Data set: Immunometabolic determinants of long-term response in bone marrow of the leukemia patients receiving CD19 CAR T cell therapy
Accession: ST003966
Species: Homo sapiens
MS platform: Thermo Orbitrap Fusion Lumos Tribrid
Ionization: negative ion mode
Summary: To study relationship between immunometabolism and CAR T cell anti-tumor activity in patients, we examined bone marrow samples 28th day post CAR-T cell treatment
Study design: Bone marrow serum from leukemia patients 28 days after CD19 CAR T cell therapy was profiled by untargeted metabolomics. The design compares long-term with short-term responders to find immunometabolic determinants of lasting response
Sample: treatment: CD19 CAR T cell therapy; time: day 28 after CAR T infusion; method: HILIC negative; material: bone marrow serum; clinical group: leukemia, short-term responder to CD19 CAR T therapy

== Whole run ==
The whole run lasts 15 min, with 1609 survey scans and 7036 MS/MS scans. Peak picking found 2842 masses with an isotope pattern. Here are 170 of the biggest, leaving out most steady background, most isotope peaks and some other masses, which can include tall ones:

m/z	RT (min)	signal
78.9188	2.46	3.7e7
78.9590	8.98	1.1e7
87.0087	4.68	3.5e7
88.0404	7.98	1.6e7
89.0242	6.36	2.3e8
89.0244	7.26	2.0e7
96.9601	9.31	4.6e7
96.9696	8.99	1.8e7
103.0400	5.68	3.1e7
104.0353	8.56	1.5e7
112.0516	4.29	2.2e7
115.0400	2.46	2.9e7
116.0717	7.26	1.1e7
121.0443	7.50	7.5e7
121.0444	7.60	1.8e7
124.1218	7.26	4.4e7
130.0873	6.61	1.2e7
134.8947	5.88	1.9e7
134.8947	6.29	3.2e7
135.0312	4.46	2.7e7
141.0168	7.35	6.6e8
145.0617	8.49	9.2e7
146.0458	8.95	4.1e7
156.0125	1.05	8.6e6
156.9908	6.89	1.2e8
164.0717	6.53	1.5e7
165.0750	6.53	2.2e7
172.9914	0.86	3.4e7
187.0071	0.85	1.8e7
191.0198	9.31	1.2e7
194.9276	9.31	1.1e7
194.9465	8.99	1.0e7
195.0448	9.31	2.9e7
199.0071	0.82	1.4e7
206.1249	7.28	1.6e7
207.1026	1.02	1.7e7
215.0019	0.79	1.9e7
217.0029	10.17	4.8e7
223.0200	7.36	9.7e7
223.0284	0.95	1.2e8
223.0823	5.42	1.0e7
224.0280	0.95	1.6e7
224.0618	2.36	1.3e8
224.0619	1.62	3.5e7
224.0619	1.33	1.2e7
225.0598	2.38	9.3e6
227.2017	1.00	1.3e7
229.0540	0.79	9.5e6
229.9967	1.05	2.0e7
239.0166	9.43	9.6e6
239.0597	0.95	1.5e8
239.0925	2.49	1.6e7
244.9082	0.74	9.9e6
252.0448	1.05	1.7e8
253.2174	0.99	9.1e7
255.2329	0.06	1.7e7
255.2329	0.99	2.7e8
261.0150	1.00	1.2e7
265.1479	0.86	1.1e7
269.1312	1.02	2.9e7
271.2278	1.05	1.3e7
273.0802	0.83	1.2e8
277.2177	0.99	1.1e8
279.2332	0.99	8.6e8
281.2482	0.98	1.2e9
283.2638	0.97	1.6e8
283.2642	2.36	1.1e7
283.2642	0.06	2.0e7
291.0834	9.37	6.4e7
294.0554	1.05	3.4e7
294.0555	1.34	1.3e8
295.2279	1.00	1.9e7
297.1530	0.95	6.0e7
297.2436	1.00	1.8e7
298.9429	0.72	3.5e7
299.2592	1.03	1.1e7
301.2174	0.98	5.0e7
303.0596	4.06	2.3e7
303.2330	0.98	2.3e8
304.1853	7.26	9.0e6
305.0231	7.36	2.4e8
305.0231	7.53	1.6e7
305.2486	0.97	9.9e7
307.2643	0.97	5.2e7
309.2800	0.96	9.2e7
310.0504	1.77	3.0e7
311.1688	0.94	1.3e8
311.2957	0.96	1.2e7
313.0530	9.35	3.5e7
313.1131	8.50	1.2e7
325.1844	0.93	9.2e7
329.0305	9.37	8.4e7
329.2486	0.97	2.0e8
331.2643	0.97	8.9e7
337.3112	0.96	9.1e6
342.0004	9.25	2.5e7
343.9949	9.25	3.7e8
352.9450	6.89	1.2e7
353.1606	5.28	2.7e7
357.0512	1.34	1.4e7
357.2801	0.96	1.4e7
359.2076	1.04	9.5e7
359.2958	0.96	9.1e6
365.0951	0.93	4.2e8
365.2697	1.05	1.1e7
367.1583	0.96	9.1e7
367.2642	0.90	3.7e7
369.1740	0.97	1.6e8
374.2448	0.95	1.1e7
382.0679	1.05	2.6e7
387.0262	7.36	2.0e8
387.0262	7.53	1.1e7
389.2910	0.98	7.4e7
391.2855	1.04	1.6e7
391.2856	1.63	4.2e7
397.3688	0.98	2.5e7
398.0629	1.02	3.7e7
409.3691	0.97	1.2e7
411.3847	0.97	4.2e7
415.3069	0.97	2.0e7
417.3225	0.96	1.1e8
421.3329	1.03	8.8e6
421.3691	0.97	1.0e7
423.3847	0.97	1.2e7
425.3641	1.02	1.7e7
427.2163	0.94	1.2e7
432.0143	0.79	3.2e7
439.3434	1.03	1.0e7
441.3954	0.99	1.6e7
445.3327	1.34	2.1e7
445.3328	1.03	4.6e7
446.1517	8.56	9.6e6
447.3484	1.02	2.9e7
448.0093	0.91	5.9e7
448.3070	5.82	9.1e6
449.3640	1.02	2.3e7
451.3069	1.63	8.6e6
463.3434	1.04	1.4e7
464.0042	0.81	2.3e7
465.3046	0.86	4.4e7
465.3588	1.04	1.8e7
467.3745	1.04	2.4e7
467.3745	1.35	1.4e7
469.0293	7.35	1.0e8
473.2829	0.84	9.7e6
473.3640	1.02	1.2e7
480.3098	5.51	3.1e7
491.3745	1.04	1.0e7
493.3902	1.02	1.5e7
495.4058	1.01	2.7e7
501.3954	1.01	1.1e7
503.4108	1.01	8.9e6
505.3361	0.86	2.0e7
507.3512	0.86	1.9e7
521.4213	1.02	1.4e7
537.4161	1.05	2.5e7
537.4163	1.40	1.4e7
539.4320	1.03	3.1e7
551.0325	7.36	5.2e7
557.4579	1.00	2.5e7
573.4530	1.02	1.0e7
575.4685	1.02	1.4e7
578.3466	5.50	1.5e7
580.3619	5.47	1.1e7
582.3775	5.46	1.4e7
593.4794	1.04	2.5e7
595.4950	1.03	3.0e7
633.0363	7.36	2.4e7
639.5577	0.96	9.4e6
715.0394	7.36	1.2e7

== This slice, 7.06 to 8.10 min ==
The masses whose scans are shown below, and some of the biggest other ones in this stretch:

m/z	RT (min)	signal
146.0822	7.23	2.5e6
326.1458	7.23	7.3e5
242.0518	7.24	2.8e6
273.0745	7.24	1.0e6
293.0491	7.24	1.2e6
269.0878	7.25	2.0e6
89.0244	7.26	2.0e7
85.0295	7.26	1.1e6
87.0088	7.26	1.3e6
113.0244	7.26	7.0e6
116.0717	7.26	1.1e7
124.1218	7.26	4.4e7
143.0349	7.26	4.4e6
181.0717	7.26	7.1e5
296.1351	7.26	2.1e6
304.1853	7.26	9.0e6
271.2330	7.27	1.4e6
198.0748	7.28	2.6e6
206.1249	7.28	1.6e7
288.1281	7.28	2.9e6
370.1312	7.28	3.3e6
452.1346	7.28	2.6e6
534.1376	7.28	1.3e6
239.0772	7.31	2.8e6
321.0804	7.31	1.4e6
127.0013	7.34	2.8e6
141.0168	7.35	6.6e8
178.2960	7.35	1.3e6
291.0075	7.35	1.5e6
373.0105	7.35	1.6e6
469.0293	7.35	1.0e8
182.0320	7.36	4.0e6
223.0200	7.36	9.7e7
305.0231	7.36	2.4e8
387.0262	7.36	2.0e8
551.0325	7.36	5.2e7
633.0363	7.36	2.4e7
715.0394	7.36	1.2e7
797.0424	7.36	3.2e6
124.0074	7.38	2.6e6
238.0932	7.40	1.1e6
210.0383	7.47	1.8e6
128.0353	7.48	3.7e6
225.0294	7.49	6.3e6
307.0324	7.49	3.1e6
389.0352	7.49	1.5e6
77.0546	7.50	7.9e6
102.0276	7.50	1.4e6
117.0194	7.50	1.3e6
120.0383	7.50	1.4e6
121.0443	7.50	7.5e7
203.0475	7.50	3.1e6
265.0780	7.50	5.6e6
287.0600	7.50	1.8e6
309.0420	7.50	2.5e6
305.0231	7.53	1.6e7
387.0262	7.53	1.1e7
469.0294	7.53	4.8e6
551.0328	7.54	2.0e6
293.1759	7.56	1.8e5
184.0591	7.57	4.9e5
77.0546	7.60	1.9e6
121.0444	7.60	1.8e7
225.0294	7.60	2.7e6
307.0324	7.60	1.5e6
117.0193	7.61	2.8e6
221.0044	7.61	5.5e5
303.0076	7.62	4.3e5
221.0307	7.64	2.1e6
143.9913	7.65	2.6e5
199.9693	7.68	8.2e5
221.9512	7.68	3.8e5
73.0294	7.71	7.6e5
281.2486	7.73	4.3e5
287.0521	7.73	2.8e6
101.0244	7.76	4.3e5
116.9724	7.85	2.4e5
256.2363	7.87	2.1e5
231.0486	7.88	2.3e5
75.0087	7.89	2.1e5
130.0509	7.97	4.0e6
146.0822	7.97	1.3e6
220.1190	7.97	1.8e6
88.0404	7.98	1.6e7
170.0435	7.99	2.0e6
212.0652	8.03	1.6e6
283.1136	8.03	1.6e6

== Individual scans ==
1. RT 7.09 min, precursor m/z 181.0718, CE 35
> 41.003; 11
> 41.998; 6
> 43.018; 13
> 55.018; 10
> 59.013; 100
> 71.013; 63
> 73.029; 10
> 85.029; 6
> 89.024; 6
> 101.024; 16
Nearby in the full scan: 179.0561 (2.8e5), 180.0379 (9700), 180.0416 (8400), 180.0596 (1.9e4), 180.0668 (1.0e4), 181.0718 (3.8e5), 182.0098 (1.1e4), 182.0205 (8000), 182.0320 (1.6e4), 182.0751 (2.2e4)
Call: [M-H]- of C6H14O6. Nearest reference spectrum Mannitol, OCC(O)C(O)C(O)C(O)CO; the fit is partial, so an isomer is as likely. (Organooxygen compounds).
Peak assignments: 41.003 = C2HO-; 43.018 = C2H3O-; 55.018 = C3H3O-; 59.013 = C2H3O2-; 71.013 = C3H3O2-; 73.029 = C3H5O2-; 85.029 = C4H5O2-; 89.024 = C3H5O3- loss of C3H8O3; 101.024 = C4H5O3-

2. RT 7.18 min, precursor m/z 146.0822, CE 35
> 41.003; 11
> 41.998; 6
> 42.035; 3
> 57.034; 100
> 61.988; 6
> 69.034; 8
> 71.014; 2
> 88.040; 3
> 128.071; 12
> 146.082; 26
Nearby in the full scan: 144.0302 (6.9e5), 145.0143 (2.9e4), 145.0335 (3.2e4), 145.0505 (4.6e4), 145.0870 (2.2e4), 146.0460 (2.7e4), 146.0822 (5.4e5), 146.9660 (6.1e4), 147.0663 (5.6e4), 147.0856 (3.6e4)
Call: Composition C6H12NO3-; not identified further. Estimated probability 1.00.
Peak assignments: 41.003 = C2HO-; 41.998 = CNO-; 57.034 = C3H5O- loss of C3H7NO2; 69.034 = C4H5O- loss of C2H7NO2; 128.071 = C6H10NO2- loss of H2O; 146.082 = C6H12NO3- (precursor)

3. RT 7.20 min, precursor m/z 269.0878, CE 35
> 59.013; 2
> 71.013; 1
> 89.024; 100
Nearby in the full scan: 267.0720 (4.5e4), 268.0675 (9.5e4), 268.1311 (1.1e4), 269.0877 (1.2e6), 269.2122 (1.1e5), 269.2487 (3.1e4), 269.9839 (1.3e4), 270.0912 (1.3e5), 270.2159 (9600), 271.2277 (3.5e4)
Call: Composition C9H17O9-; not identified further. Estimated probability 0.99.
Peak assignments: 89.024 = C3H5O3-

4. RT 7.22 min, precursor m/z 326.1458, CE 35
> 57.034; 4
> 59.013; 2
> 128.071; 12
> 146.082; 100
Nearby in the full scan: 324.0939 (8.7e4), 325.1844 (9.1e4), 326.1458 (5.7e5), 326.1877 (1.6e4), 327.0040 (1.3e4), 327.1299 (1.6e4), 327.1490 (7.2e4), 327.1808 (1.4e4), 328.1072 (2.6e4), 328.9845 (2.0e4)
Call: Composition C12H24NO9-; not identified further. Estimated probability 0.98.
Peak assignments: 128.071 = C6H10NO2-; 146.082 = C6H12NO3-

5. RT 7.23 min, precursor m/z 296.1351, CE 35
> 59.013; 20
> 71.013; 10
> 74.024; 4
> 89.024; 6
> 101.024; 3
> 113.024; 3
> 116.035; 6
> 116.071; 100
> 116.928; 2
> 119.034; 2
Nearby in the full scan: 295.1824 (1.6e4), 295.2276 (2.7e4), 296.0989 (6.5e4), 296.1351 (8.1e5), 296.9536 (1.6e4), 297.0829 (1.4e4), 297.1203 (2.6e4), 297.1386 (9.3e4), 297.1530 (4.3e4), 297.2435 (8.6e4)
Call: Tentative composition C11H22NO8-. Estimated probability 0.66.
Peak assignments: 59.013 = C2H3O2-; 71.013 = C3H3O2-; 89.024 = C3H5O3-; 116.035 = C4H6NO3-; 116.071 = C5H10NO2-

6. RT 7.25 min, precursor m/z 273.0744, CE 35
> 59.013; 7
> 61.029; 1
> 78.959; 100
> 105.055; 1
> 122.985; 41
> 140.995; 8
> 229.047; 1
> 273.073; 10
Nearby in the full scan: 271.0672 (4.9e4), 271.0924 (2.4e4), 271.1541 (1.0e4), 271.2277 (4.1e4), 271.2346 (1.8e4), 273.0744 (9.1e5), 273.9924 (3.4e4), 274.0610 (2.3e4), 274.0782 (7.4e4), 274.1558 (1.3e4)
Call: Composition C8H18O8P-; not identified further. Estimated probability 1.00.
Peak assignments: 59.013 = C2H3O2-; 78.959 = O3P-; 122.985 = C2H4O4P-; 140.995 = C2H6O5P-; 273.073 = C8H18O8P- (precursor)

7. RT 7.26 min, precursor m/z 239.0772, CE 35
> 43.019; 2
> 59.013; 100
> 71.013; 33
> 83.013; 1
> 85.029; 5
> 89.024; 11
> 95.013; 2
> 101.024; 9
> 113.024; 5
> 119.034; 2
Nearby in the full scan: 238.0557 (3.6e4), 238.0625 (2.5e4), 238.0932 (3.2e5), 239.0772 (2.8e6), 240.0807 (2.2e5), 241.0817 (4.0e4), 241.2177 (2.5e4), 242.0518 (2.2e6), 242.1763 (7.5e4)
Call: Composition C8H15O8-; not identified further. Estimated probability 0.99.
Peak assignments: 59.013 = C2H3O2-; 71.013 = C3H3O2-; 85.029 = C4H5O2-; 89.024 = C3H5O3-; 101.024 = C4H5O3-; 113.024 = C5H5O3-

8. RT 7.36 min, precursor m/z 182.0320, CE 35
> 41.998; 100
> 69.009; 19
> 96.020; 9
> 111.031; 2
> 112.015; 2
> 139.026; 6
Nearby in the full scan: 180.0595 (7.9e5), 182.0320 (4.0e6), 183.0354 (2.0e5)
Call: C5H4N5O3-; most likely C5H5N5O3 as [M-H]-. No structure assigned. Estimated probability 0.99.
Structure candidates for C5H5N5O3 [M-H]-, most likely first: Spiroiminodihydantoin, NC1=NC2(NC(=O)NC2=O)C(=O)N1 0.23; 5-amino-3,7-dihydropurine-2,6,8-trione, NC12NC(=O)N=C1NC(=O)NC2=O 0.12; 2-amino-4-hydroxy-1,9-dihydropurine-6,8-dione, NC1=NC2(O)NC(=O)N=C2C(=O)N1 0.05; not listed 0.60
Peak assignments: 41.998 = CNO-; 69.009 = C2HN2O-; 96.020 = C3H2N3O- loss of C2H2N2O2; 139.026 = C4H3N4O2- loss of HNCO

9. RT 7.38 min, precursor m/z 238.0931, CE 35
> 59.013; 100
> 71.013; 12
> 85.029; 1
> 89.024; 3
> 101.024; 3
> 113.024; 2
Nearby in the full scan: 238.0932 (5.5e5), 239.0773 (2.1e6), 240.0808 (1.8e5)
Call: Composition C8H16NO7-; not identified further. Estimated probability 0.99.
Peak assignments: 59.013 = C2H3O2-; 71.013 = C3H3O2-

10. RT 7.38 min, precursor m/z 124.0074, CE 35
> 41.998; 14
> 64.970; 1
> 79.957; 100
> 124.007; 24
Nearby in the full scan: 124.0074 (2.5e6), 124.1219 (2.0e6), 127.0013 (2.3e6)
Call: Best structure, with high confidence: Taurine, NCCS(=O)(=O)O (C2H7NO3S, [M-H]-). Estimated probability 0.93. Likely class: Organic sulfonic acids and derivatives.
Structure candidates for C2H7NO3S [M-H]-, most likely first: Taurine, NCCS(=O)(=O)O 0.93; not listed 0.07
Peak assignments: 41.998 = CNO-; 124.007 = C2H6NO3S- (precursor)

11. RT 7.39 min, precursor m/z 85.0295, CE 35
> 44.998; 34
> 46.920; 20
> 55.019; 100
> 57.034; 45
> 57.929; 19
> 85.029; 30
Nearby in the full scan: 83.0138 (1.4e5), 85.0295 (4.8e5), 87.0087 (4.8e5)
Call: C4H5O2-; most likely C4H6O2 as [M-H]-. No structure assigned. Estimated probability 0.92.
Structure candidates for C4H6O2 [M-H]-, most likely first: Cyclopropane carboxylic acid, O=C(O)C1CC1 0.32; 3-methyl-2H-oxet-4-ol, CC1=C(O)OC1 0.04; Penitricin, O=C1CC1CO 0.04; not listed 0.60
Peak assignments: 44.998 = CHO2- loss of C3H4; 55.019 = C3H3O- loss of CH2O; 57.034 = C3H5O- loss of CO; 85.029 = C4H5O2- (precursor)

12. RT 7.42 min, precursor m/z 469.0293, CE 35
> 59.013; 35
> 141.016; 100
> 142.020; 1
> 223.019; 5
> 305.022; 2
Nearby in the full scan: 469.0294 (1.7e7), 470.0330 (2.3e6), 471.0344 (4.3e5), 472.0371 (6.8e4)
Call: Probably not a sample metabolite as such: salt cluster ion, C12H18O12Na5-. Estimated probability 0.92.

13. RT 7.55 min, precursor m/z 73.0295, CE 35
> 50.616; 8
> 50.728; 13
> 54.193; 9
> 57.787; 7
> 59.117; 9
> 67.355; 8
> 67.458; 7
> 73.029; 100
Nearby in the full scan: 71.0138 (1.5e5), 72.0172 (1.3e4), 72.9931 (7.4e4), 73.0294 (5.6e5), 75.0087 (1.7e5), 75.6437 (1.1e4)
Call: Tentative composition C3H5O2-. A better scan would help confirm this.

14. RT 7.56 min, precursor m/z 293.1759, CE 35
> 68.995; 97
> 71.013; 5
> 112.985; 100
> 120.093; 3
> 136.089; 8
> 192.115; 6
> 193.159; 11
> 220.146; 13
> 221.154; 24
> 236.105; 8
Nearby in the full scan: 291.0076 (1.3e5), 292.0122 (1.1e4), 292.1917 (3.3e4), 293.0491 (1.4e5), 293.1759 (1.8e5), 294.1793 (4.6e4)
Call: Tentative composition C17H25O4-. The call may need more than this one scan. Much of the strong signal is not assigned to this ion.

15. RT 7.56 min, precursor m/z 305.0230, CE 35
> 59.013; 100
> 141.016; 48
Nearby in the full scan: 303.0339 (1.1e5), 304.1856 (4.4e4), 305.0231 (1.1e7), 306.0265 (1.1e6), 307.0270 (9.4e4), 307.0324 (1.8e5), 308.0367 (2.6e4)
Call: Probably not a sample metabolite as such: salt cluster ion, C8H12O8Na3-. Estimated probability 0.97.

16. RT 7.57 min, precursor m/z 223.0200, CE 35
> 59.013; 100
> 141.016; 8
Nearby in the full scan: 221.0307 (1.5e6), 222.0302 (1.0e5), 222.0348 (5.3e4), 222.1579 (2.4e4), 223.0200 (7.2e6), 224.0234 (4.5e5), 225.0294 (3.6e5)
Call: Probably not a sample metabolite as such: salt cluster ion, C6H9O6Na2-. Estimated probability 0.97.

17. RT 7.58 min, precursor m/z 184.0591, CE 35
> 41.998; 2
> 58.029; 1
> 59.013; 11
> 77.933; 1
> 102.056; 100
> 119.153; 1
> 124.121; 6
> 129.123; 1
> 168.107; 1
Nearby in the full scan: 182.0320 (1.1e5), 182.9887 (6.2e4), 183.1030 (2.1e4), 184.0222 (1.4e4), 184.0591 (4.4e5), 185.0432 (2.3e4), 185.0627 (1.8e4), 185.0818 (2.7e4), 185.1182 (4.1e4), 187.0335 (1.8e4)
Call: C6H11NNaO4-; most likely C5H11NO2 as [M-H+HCOONa]-. No structure assigned. Another ion of the same compound would help confirm this. Estimated probability 0.83.
Peak assignments: 59.013 = C2H3O2-; 102.056 = C4H8NO2- loss of C2H3NaO2

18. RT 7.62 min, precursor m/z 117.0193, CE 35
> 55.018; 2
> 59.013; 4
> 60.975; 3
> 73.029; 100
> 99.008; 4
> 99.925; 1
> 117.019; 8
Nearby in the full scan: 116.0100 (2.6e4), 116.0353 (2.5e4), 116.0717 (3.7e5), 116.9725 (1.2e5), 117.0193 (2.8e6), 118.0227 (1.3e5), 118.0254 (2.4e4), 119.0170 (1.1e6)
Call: Likely Succinic acid, O=C(O)CCC(=O)O (C4H6O4, [M-H]-). Estimated probability 0.77.
Structure candidates for C4H6O4 [M-H]-, most likely first: Succinic acid, O=C(O)CCC(=O)O 0.77; not listed 0.23
Peak assignments: 73.029 = C3H5O2- loss of CO2; 99.008 = C4H3O3- loss of H2O; 117.019 = C4H5O4- (precursor)

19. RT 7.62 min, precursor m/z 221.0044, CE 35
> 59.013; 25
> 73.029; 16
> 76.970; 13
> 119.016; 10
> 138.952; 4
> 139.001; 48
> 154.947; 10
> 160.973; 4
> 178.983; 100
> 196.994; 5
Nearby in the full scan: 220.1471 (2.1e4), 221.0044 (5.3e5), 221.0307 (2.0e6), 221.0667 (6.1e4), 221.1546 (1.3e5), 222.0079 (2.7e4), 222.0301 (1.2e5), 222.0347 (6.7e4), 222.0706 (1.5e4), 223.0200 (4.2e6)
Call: Low-mass fragments fit 59.013 C2H3O2-. The spectrum may be mixed.

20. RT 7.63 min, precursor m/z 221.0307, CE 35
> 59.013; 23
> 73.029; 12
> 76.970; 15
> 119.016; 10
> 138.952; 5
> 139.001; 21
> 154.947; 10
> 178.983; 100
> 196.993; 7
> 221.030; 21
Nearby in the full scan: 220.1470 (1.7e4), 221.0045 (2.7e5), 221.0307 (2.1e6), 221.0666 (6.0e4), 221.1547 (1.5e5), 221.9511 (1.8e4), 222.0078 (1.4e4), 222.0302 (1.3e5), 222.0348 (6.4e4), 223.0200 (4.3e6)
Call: Precursor loses C3H6 to 178.983. Low-mass fragments fit 73.029 C3H5O2-, 59.013 C2H3O2-. Candidate ion formulas, none certain: C8H13O3S2- 0.39; C7H9O8- 0.38.

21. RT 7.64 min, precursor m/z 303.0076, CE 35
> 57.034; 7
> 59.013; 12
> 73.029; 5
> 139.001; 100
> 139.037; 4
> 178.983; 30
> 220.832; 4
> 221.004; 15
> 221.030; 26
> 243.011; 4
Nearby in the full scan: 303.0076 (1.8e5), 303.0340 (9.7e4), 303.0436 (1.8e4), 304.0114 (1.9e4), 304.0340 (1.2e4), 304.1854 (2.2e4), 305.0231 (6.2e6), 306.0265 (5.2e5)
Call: Low-mass fragments fit 73.029 C3H5O2-, 59.013 C2H3O2-, 57.034 C3H5O-.

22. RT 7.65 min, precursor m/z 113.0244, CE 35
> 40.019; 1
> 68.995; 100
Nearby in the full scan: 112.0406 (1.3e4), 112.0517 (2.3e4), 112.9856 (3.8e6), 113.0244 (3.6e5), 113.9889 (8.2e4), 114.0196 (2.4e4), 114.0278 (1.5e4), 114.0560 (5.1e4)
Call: C5H5O3-; most likely C5H6O3 as [M-H]-. No structure assigned. Much of the strong signal is not assigned to this ion. The spectrum may be mixed.

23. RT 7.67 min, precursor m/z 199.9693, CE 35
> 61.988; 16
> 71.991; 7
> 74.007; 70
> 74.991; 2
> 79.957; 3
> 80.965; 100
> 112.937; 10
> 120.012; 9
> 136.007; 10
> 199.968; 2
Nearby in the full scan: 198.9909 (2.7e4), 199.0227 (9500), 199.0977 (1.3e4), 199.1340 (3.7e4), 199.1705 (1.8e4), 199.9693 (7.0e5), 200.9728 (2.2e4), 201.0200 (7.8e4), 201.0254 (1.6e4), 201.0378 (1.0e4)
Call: Putatively Cysteine-S-sulfate (C3H7NO5S2, [M-H]-): NC(CSS(=O)(=O)O)C(=O)O. Compound class: Organic acids and derivatives / Carboxylic acids and derivatives.
Peak assignments: 74.007 = C2H4NS-; 80.965 = HO3S-; 112.937 = HO3S2- loss of C3H5NO2; 120.012 = C3H6NO2S- loss of SO3; 136.007 = C3H6NO3S- loss of O2S; 199.968 = C3H6NO5S2- (precursor)

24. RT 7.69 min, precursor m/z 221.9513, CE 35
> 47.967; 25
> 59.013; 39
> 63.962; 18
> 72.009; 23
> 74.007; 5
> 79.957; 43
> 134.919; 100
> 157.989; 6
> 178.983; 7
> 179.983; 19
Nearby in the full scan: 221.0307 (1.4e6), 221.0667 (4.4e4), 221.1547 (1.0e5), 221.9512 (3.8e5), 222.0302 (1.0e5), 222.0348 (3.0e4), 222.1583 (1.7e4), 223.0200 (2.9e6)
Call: Elutes with scan 23, and together they fit one molecule, C3H7NO5S2, as [M-H]- there and [M+Na-2H]- here. Tentatively Cysteine-S-sulfate, NC(CSS(=O)(=O)O)C(=O)O (C3H7NO5S2, [M+Na-2H]-). Another ion of the same compound would help confirm this. Estimated probability 0.64.
Peak assignments: 59.013 = C2H3O2-; 72.009 = C2H2NO2-; 74.007 = C2H4NS-; 134.919 = NaO3S2- loss of C3H5NO2; 157.989 = C3H5NNaO3S- loss of O2S

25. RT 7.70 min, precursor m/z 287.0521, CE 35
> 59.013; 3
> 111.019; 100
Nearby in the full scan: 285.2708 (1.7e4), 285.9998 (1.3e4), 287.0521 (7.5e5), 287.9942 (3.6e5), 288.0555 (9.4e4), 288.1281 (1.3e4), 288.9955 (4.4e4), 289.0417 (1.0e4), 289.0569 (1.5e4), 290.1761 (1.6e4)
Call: C10H11N2O8-; most likely C10H12N2O8 as [M-H]-. No structure assigned. A better scan would help confirm this. Estimated probability 0.81.
Peak assignments: 111.019 = C4H3N2O2-

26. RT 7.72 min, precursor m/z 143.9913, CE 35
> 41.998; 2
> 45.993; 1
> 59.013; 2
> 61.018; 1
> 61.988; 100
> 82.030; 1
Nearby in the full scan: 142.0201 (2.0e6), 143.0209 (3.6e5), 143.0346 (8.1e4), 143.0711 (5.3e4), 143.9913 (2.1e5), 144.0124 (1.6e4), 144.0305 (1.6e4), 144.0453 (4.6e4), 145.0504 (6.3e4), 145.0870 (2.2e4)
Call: Probably not a sample metabolite as such: salt cluster ion, C2H3NO5Na-. A better scan would help confirm this. Estimated probability 0.95.

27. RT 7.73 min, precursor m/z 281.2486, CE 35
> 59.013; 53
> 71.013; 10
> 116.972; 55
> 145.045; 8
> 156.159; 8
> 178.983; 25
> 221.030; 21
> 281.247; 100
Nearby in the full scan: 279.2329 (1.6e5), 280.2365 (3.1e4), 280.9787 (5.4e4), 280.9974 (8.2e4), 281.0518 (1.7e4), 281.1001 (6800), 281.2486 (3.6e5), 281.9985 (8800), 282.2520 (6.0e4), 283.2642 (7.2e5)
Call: Tentative composition C18H33O2-.

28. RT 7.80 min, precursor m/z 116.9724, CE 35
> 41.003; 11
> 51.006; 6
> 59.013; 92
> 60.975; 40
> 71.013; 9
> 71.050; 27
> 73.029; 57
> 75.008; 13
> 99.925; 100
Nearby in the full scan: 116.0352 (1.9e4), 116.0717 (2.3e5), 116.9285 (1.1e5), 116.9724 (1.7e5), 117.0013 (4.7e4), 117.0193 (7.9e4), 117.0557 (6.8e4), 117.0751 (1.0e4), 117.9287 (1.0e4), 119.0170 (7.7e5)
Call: Low-mass fragments fit 41.003 C2HO-. The spectrum may be mixed.

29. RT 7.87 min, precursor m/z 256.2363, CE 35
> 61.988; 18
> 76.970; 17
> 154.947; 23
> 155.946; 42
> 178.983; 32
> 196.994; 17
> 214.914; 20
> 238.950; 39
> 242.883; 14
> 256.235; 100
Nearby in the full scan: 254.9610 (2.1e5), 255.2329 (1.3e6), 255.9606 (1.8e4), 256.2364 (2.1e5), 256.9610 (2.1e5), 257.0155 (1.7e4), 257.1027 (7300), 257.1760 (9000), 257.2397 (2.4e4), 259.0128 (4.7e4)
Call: Composition C16H31O2-; not identified further. The selected precursor is its M+1 isotope peak. The spectrum may be mixed.

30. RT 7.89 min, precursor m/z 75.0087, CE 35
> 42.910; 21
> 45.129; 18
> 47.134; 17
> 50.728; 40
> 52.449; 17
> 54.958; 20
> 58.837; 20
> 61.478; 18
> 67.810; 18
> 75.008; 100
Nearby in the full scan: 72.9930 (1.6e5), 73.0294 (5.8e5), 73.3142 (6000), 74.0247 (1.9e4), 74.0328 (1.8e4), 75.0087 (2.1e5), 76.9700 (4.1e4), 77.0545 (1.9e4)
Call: Composition C2H3O3-; not identified further. Possibly formed in the source. Much of the strong signal is not assigned to this ion.

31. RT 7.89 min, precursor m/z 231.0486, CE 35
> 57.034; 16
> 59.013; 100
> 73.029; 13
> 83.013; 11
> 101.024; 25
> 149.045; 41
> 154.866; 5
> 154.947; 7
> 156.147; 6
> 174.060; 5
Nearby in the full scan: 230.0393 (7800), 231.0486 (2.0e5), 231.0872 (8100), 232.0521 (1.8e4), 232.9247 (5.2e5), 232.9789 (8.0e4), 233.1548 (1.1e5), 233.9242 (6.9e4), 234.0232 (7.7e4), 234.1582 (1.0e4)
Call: Low-mass fragments fit 149.045 C5H9O5-, 101.024 C4H5O3-, 73.029 C3H5O2-, 59.013 C2H3O2-, 57.034 C3H5O-.

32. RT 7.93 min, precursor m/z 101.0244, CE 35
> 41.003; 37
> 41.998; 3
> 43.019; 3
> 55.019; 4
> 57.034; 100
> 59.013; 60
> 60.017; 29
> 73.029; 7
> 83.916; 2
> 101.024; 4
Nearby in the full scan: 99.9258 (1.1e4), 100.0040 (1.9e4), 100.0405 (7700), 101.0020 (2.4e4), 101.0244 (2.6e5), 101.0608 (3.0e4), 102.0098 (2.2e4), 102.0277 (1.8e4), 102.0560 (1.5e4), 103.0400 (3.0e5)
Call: Composition C4H5O3-; not identified further. Estimated probability 1.00.
Peak assignments: 41.003 = C2HO- loss of C2H4O2; 55.019 = C3H3O- loss of CH2O2; 57.034 = C3H5O- loss of CO2; 59.013 = C2H3O2- loss of C2H2O; 73.029 = C3H5O2- loss of CO; 101.024 = C4H5O3- (precursor)

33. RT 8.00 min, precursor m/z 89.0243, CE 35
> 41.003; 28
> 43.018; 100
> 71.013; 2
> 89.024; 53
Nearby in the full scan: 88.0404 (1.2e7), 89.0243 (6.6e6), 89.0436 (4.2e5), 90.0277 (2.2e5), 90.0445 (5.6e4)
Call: Composition C3H5O3-; not identified further. Estimated probability 1.00.
Peak assignments: 41.003 = C2HO- loss of CH4O2; 43.018 = C2H3O- loss of CH2O2; 89.024 = C3H5O3- (precursor)

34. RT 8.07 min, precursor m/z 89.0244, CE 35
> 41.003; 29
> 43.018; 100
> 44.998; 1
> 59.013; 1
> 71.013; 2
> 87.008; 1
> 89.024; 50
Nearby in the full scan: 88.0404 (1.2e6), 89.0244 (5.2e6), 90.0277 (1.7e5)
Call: Composition C3H5O3-; not identified further. Estimated probability 1.00.
Peak assignments: 41.003 = C2HO- loss of CH4O2; 43.018 = C2H3O- loss of CH2O2; 89.024 = C3H5O3- (precursor)

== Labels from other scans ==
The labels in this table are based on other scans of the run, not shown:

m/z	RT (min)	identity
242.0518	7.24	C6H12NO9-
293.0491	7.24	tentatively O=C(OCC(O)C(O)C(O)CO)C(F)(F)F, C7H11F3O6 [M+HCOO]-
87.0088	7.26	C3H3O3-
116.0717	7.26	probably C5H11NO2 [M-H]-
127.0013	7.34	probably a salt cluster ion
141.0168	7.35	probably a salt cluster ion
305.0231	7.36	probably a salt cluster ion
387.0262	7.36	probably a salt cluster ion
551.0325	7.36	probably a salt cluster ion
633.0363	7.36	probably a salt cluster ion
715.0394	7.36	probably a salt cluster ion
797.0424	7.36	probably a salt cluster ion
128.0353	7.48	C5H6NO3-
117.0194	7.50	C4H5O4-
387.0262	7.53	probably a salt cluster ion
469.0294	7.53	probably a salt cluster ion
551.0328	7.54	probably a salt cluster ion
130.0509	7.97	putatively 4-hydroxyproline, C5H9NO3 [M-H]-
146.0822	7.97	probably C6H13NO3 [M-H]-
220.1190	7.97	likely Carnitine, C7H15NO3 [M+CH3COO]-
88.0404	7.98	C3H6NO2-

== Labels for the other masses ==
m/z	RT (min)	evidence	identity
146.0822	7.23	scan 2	C6H12NO3-
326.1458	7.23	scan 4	C12H24NO9-
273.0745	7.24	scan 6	C8H18O8P-
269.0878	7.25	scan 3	C9H17O9-
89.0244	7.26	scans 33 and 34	C3H5O3-
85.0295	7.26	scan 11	probably C4H6O2 [M-H]-
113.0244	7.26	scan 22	probably C5H6O3 [M-H]- (the spectrum may be mixed)
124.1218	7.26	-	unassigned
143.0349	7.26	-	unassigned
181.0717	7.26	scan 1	tentatively Mannitol or an isomer, C6H14O6 [M-H]-
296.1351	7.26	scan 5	tentatively C11H22NO8-
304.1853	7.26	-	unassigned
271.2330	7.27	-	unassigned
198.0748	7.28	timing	probably [M-H+CH3COONa]- of the molecule that gives 116.0717 (C5H11NO2)
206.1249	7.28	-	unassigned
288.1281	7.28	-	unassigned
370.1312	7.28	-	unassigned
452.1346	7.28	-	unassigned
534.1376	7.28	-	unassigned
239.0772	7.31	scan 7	C8H15O8-
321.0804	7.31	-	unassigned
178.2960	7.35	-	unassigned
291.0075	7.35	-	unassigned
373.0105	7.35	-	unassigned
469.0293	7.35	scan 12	probably a salt cluster ion
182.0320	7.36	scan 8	probably C5H5N5O3 [M-H]-
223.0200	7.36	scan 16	probably a salt cluster ion
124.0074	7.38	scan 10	Taurine, C2H7NO3S [M-H]-
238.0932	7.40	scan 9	C8H16NO7-
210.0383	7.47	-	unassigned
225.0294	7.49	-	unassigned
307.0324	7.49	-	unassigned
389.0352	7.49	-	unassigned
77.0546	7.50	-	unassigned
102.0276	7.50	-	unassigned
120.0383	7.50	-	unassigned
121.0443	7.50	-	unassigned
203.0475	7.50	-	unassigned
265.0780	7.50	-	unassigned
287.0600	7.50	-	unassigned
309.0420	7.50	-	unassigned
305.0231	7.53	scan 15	probably a salt cluster ion
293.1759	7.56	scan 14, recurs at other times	tentatively C17H25O4- (the spectrum may be mixed) (perhaps background, or a peak's tail)
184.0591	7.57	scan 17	probably C5H11NO2 [M-H+HCOONa]-
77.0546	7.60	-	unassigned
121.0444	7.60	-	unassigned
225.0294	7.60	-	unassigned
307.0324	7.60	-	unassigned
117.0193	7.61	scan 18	likely Succinic acid, C4H6O4 [M-H]-
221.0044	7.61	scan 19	unassigned
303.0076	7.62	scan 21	unassigned
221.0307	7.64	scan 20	unassigned
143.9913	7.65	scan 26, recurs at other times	probably a salt cluster ion (perhaps background, or a peak's tail)
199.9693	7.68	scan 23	putatively Cysteine-S-sulfate, C3H7NO5S2 [M-H]-
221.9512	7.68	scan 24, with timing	probably [M+Na-2H]- of the molecule that gives 199.9693 (putatively Cysteine-S-sulfate)
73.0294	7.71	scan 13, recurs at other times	tentatively C3H5O2- (perhaps background, or a peak's tail)
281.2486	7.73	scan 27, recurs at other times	tentatively C18H33O2- (perhaps background, or a peak's tail)
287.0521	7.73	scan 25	probably C10H12N2O8 [M-H]-
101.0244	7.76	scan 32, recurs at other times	C4H5O3- (perhaps background, or a peak's tail)
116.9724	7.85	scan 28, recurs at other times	unassigned (perhaps background, or a peak's tail)
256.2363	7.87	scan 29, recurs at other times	perhaps an isotope peak of C16H31O2- (perhaps background, or a peak's tail)
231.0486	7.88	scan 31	unassigned
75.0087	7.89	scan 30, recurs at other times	probably C2H3O3- (the spectrum may be mixed) (perhaps background, or a peak's tail)
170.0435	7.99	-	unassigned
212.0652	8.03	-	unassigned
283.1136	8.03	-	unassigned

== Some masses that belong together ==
- At 7.26 min, 2 masses probably come from one molecule, C5H11NO2: 116.0717 [M-H]- and 198.0748 [M-H+CH3COONa]-.
- At 7.68 min, 2 masses probably come from one molecule, putatively Cysteine-S-sulfate (C3H7NO5S2): 199.9693 [M-H]- and 221.9512 [M+Na-2H]-.